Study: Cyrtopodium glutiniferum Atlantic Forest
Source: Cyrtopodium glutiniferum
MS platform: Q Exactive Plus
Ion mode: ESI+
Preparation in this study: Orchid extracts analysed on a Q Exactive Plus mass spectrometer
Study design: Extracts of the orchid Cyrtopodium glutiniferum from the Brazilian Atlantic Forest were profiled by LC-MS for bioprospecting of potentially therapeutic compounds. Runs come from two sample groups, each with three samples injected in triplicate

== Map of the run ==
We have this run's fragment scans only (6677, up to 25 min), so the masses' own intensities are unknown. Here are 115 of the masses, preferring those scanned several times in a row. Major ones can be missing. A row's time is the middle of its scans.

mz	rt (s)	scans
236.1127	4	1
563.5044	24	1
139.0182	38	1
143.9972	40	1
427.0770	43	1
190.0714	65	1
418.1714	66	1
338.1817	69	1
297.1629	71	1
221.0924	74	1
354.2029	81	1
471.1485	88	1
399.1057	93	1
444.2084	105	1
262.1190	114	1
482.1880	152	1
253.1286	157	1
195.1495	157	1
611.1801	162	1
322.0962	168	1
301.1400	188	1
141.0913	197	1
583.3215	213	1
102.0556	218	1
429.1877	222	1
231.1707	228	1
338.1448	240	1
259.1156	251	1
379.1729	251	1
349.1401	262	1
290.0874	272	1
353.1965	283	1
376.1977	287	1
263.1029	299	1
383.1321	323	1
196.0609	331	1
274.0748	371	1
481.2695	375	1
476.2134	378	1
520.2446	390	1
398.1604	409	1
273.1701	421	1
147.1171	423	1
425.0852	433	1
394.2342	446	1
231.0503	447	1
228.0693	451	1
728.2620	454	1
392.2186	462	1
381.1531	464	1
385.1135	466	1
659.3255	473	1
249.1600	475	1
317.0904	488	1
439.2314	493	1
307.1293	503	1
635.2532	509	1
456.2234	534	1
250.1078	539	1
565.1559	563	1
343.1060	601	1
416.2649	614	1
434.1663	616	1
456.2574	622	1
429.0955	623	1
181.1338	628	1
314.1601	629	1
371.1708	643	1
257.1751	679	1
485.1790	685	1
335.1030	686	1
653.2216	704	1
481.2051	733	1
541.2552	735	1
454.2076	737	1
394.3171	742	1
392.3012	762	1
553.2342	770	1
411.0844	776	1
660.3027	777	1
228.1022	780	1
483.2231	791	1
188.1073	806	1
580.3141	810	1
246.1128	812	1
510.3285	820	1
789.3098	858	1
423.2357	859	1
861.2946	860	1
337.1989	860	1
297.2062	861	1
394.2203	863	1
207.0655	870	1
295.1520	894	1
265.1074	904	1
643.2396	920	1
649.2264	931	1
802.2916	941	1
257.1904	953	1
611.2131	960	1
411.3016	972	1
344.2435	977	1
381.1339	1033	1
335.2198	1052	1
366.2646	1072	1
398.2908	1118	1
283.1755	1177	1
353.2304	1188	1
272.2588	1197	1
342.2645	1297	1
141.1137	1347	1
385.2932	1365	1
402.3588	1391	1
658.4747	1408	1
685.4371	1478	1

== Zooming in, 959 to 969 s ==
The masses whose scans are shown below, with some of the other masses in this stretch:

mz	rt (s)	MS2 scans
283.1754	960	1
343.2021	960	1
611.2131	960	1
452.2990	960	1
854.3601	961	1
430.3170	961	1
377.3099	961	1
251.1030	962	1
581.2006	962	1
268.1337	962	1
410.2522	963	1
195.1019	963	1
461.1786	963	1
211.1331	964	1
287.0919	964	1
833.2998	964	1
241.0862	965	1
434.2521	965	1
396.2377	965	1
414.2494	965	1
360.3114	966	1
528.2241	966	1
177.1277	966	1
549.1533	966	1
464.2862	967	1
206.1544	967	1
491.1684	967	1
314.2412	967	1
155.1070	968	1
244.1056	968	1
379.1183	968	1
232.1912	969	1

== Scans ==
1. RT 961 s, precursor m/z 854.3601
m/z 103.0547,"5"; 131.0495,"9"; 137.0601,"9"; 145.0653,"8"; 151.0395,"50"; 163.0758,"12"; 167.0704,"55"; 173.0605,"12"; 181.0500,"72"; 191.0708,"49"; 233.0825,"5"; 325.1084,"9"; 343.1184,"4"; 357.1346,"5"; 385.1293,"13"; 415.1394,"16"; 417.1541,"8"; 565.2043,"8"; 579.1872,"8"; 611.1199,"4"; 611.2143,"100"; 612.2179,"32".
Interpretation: Peaks explained: 611.2143 C32H35O12+, 181.0500 C9H9O4+, 167.0704 C9H11O3+. Ion C44H56NO16+, likely [M+NH4]+ of C44H52O16; structure open.

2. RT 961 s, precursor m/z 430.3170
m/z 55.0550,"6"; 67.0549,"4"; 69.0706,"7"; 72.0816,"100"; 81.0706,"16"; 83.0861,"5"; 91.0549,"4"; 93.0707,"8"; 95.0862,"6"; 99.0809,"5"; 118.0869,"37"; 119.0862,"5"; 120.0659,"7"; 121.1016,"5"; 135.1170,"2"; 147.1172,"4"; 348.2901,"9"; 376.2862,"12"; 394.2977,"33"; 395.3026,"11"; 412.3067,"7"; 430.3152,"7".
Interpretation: Peaks explained: 394.2977 C23H40NO4+, 118.0869 C5H12NO2+, 81.0706 C6H9+, 72.0816 C4H10N+. Ion C23H44NO6+, likely [M+H]+ of C23H43NO6; structure open.

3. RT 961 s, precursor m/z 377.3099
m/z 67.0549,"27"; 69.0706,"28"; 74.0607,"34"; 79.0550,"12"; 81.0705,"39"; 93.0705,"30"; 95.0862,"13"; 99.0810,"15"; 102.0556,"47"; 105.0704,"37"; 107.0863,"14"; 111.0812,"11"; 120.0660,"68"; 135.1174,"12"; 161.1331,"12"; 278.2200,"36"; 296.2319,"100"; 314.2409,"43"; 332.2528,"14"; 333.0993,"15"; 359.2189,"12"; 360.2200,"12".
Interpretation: Losses from the precursor: C2H7N to 332.2528. Small ions: 120.0660 C4H10NO3+, 105.0704 C8H9+, 102.0556 C4H8NO2+, 81.0705 C6H9+, 74.0607 C3H8NO+.

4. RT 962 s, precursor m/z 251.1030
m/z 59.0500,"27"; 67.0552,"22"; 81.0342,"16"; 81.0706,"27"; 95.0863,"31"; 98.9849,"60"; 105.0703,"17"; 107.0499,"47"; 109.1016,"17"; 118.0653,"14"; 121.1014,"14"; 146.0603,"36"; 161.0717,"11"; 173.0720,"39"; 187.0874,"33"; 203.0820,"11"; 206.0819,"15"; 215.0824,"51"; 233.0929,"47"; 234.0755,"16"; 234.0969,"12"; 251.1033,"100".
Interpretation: Losses from the precursor: H2O to 233.0929, 2 H2O to 215.0824, CH3NO to 206.0819, CH2O2 + H2O to 187.0874. Assigned product ions: 233.0929 C12H13N2O3+, 215.0824 C12H11N2O2+, 173.0720 C10H9N2O+, 107.0499 C7H7O+. Ion formula C12H15N2O4+; adduct and structure open.

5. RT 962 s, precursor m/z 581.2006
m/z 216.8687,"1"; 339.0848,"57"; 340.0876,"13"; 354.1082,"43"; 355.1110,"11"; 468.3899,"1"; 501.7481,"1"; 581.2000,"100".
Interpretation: Ion C29H34NaO11+, likely [M+Na]+ of C29H34O11; structure open.

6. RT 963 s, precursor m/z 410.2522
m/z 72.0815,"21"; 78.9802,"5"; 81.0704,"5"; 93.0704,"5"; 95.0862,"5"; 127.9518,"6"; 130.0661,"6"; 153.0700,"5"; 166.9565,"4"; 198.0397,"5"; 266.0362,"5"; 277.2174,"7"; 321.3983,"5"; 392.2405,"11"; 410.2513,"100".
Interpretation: Ion formula probably C20H37NNaO6+. This scan alone may not settle the call.

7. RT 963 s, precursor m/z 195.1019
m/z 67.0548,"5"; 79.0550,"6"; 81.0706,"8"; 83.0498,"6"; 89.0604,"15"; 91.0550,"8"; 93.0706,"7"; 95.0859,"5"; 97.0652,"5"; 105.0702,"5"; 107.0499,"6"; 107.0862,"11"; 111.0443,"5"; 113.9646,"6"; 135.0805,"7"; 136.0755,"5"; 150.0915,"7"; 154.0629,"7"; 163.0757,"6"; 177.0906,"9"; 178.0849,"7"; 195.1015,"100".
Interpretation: Losses from the precursor: CH4O to 163.0757, C2H4O2 to 135.0805. Fragment formulas: 163.0757 C10H11O2+, 135.0805 C9H11O+, 107.0862 C8H11+, 93.0706 C7H9+, 91.0550 C7H7+, 81.0706 C6H9+. Ion C11H15O3+, likely [M+H]+ of C11H14O3; structure open.
Candidates for C11H14O3 [M+H]+, with the chance of each:
  Methoxyeugenol, C=CCc1cc(OC)c(O)c(OC)c1 15%
  4-(1-hydroxybut-3-enyl)-2-methoxyphenol, C=CCC(O)c1ccc(O)c(OC)c1 3%
  not listed 82%

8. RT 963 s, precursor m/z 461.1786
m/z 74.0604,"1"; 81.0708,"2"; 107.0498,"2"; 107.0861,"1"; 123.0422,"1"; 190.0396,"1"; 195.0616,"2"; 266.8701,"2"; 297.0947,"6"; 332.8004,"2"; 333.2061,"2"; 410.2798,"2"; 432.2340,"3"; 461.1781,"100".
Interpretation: Ion formula probably C22H30NaO9+. This scan alone may not settle the call.

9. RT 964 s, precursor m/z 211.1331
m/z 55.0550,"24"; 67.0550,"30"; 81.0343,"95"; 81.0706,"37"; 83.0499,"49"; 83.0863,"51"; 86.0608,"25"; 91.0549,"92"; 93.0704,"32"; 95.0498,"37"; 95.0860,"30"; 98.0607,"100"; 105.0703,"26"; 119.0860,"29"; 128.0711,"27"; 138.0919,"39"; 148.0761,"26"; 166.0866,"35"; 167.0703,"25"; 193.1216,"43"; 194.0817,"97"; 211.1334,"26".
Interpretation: Small ions: 138.0919 C8H12NO+, 91.0549 C7H7+, 83.0863 C6H11+, 83.0499 C5H7O+, 81.0343 C5H5O+.

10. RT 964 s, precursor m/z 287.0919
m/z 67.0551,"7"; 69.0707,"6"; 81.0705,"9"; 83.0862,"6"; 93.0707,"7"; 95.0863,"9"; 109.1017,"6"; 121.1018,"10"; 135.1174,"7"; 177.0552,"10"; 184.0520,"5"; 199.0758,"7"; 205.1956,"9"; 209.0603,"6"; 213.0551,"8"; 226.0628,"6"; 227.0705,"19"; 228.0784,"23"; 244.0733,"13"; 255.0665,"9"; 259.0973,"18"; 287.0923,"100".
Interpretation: Losses from the precursor: CO to 259.0973, CH4O to 255.0665, C2H4O2 to 227.0705. Ion C16H15O5+, likely [M+H]+ of C16H14O5; structure open.

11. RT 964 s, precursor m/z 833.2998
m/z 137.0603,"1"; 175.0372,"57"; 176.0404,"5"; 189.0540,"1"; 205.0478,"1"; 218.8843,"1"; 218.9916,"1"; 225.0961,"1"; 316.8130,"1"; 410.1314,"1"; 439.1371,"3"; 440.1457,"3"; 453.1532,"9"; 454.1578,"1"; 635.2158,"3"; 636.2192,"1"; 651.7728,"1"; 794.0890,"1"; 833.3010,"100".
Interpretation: Ion C42H50NaO16+, likely [M+Na]+ of C42H50O16; structure open.
Candidates for C42H50O16 [M+Na]+, with the chance of each:
  COc1cc(C(O)C(CO)Oc2c(OC)cc(C3OCC4C(c5cc(OC)c(OC(CO)C(O)c6ccc(O)c(OC)c6)c(OC)c5)OCC34)cc2OC)ccc1O 22%
  COc1cc(C(O)C(CO)Oc2ccc(C(O)C(CO)Oc3c(OC)cc(C4OCC5C(c6cc(OC)c(O)c(OC)c6)OCC45)cc3OC)cc2OC)ccc1O 6%
  COc1cc(C(O)C(CO)Oc2c(OC)cc(C(O)C(CO)Oc3c(OC)cc(C4Oc5c(OC)cc(C=CCO)cc5C4CO)cc3OC)cc2OC)ccc1O 5%
  COc1cc(C(O)C(CO)Oc2c(OC)cc(C3OCC4C(c5cc(OC)c(OC(CO)C(O)c6cccc(O)c6OC)c(OC)c5)OCC34)cc2OC)ccc1O 4%
  not listed 63%

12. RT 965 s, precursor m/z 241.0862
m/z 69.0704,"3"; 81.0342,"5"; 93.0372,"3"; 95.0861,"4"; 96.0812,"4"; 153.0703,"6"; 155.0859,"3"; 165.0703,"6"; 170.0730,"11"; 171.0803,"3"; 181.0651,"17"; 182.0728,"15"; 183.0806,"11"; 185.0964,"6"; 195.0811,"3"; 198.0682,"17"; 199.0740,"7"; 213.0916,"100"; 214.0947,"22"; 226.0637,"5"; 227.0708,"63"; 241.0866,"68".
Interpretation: Assigned ions: 227.0708 C14H11O3+, 213.0916 C14H13O2+. Ion formula C15H13O3+; adduct and structure open.

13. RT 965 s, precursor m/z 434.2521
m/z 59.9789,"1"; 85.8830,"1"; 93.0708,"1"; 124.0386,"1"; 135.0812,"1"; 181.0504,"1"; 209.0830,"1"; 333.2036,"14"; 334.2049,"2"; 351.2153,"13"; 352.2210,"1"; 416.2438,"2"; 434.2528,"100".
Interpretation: Losses from the precursor: H2O to 416.2438. Peaks explained: 416.2438 C22H35NNaO5+, 351.2153 C18H32NaO5+. Ion C22H37NNaO6+, likely [M+Na]+ of C22H37NO6; structure open.
Candidates for C22H37NO6 [M+Na]+, with the chance of each:
  O=C(O)CCCCCCCCCCCCCCC(=O)CC(=O)NC1CCOC1=O (in silico) 9%
  CCCCCCC(=O)CCCCCCC=CC(O)C1OC(=O)C(NC(C)=O)C1O 4%
  not listed 87%

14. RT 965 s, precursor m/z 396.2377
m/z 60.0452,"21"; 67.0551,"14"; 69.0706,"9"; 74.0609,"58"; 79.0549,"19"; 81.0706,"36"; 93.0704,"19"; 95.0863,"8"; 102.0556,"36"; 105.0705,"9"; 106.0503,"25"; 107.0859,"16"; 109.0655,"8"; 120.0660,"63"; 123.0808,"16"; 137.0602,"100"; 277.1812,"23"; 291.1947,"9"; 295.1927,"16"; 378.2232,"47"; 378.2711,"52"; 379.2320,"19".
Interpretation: Candidate ion formulas, none certain: C21H34NO6+ 0.87. If C21H34NO6+: fragment formulas: 137.0602 C8H9O2+, 120.0660 C4H10NO3+.

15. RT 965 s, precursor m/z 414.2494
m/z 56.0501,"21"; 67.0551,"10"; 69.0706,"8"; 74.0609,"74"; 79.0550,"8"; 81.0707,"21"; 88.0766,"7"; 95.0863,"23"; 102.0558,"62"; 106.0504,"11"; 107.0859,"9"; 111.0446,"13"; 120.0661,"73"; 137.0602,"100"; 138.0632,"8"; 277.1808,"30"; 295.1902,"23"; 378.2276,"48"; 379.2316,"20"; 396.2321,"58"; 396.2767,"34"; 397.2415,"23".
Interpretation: Peaks explained: 137.0602 C8H9O2+, 120.0661 C4H10NO3+, 74.0609 C3H8NO+. Ion formula probably C21H36NO7+.

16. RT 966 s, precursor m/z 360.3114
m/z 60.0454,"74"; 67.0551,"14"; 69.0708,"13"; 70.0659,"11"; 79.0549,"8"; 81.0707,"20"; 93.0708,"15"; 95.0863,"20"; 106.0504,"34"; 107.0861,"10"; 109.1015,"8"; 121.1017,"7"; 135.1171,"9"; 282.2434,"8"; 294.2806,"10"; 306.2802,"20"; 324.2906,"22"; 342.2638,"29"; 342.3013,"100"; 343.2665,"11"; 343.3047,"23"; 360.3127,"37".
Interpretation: Assigned ions: 342.3013 C20H40NO3+, 324.2906 C20H38NO2+, 106.0504 C3H8NO3+, 60.0454 C2H6NO+. Ion C20H42NO4+, likely [M+H]+ of C20H41NO4; structure open.

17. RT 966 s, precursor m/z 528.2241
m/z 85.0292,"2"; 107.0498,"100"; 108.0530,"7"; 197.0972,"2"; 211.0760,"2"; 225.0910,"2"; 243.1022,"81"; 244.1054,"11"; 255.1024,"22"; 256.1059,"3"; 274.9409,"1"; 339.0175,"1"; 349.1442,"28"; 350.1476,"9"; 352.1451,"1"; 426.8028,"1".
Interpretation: Peaks explained: 255.1024 C16H15O3+, 243.1022 C15H15O3+, 107.0498 C7H7O+. Ion C28H34NO9+, likely [M+NH4]+ of C28H30O9; structure open.

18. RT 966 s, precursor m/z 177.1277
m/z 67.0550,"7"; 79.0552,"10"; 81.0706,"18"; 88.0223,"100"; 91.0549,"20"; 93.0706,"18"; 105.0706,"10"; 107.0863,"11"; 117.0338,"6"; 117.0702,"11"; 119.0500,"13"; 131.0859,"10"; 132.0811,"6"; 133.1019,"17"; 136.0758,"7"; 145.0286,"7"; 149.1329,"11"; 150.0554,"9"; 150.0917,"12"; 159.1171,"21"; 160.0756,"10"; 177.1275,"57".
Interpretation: Losses from the precursor: H2O to 159.1171, CO to 149.1329, C2H6O to 131.0859. Fragment formulas: 159.1171 C12H15+, 91.0549 C7H7+. Ion formula C12H17O+; adduct and structure open.

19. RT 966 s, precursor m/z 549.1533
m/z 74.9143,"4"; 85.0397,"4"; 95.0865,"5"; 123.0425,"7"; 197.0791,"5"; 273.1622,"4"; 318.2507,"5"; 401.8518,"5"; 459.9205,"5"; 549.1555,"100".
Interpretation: Elutes with scan 17, and together they fit one molecule, C28H30O9, as [M+NH4]+ there and [M+K]+ here. That would make the ion C28H30KO9+.

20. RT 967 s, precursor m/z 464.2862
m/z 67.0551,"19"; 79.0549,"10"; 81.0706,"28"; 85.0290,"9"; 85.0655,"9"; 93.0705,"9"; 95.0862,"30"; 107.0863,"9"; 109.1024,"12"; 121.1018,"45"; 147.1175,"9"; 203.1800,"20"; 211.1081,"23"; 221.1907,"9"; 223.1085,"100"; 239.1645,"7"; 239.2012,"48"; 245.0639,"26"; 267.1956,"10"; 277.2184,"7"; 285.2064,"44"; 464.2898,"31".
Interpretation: Ion formula probably C22H42NO9+. This ion alone may not settle the call.

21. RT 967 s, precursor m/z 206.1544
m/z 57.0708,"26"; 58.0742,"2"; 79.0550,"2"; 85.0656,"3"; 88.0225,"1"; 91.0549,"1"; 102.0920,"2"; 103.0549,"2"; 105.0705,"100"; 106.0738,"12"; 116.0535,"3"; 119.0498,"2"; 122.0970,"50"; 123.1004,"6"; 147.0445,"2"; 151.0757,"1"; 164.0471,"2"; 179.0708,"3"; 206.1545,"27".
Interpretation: Assigned ions: 122.0970 C8H12N+, 105.0705 C8H9+, 57.0708 C4H9+. Ion C13H20NO+, likely [M+H]+ of C13H19NO; structure open.
Candidates for C13H19NO [M+H]+, with the chance of each:
  N-(2-phenylethyl)pentanamide, CCCCC(=O)NCCc1ccccc1 19%
  3-methyl-n-(2-phenylethyl)butanamide, CC(C)CC(=O)NCCc1ccccc1 19%
  2-Methylbutyric acid 2-phenylethylamide, CCC(C)C(=O)NCCc1ccccc1 3%
  not listed 59%

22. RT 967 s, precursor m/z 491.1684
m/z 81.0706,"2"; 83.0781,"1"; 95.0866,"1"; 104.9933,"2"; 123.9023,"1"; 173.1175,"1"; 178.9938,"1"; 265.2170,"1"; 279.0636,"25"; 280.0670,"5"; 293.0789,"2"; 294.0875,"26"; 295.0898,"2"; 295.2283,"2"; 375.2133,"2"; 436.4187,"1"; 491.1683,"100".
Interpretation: Fragments: 279.0636 C15H12NaO4+, 81.0706 C6H9+. Ion C26H28NaO8+, likely [M+Na]+ of C26H28O8; structure open.
Candidates for C26H28O8 [M+Na]+, with the chance of each:
  COc1cc(C(O)C(CO)Oc2c(OC)cc3c(c2OC)-c2ccc(O)cc2CC3)ccc1O (in silico) 14%
  not listed 86%

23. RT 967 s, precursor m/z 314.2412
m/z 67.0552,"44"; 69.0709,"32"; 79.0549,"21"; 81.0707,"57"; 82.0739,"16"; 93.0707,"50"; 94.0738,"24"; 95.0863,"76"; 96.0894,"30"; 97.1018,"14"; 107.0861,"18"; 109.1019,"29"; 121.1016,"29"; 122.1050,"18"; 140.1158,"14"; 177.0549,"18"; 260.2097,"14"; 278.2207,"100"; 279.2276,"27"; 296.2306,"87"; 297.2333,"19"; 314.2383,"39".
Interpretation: Losses from the precursor: H2O to 296.2306, 2 H2O to 278.2207, 3 H2O to 260.2097. Ion C18H33O4+, likely [M+H]+ of C18H32O4; structure open. The selected precursor is its M+1 isotope peak.

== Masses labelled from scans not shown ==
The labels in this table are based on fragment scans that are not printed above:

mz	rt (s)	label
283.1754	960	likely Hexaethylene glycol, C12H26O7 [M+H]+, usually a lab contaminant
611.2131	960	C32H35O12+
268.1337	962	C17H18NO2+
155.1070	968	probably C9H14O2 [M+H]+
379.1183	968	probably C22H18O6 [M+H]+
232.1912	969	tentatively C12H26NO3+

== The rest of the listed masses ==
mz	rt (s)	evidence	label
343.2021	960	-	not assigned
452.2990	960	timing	probably [M+Na]+ of the molecule that gives 430.3170 (C23H43NO6)
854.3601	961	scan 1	probably C44H52O16 [M+NH4]+
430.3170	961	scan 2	probably C23H43NO6 [M+H]+
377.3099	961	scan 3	not assigned
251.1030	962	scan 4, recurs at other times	C12H15N2O4+ (perhaps background, or a peak's tail)
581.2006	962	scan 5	probably C29H34O11 [M+Na]+
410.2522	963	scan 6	tentatively C20H37NNaO6+
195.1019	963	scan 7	probably C11H14O3 [M+H]+
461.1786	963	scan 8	tentatively C22H30NaO9+
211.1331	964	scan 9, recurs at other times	not assigned (perhaps background, or a peak's tail)
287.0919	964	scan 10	probably C16H14O5 [M+H]+
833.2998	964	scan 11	probably C42H50O16 [M+Na]+
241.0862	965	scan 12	C15H13O3+
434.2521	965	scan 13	probably C22H37NO6 [M+Na]+
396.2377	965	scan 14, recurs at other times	not assigned (perhaps background, or a peak's tail)
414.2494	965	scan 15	tentatively C21H36NO7+
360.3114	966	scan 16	probably C20H41NO4 [M+H]+
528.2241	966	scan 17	probably C28H30O9 [M+NH4]+
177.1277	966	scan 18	C12H17O+
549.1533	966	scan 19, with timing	probably [M+K]+ of the molecule that gives 528.2241 (C28H30O9)
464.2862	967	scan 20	tentatively C22H42NO9+
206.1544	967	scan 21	probably C13H19NO [M+H]+
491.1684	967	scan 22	probably C26H28O8 [M+Na]+
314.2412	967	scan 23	perhaps an isotope peak of C18H33O4+
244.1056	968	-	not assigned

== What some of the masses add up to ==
- At 961 s, 2 masses probably come from one molecule, C23H43NO6: 430.3170 [M+H]+ and 452.2990 [M+Na]+.
- At 966 s, 2 masses probably come from one molecule, C28H30O9: 528.2241 [M+NH4]+ and 549.1533 [M+K]+.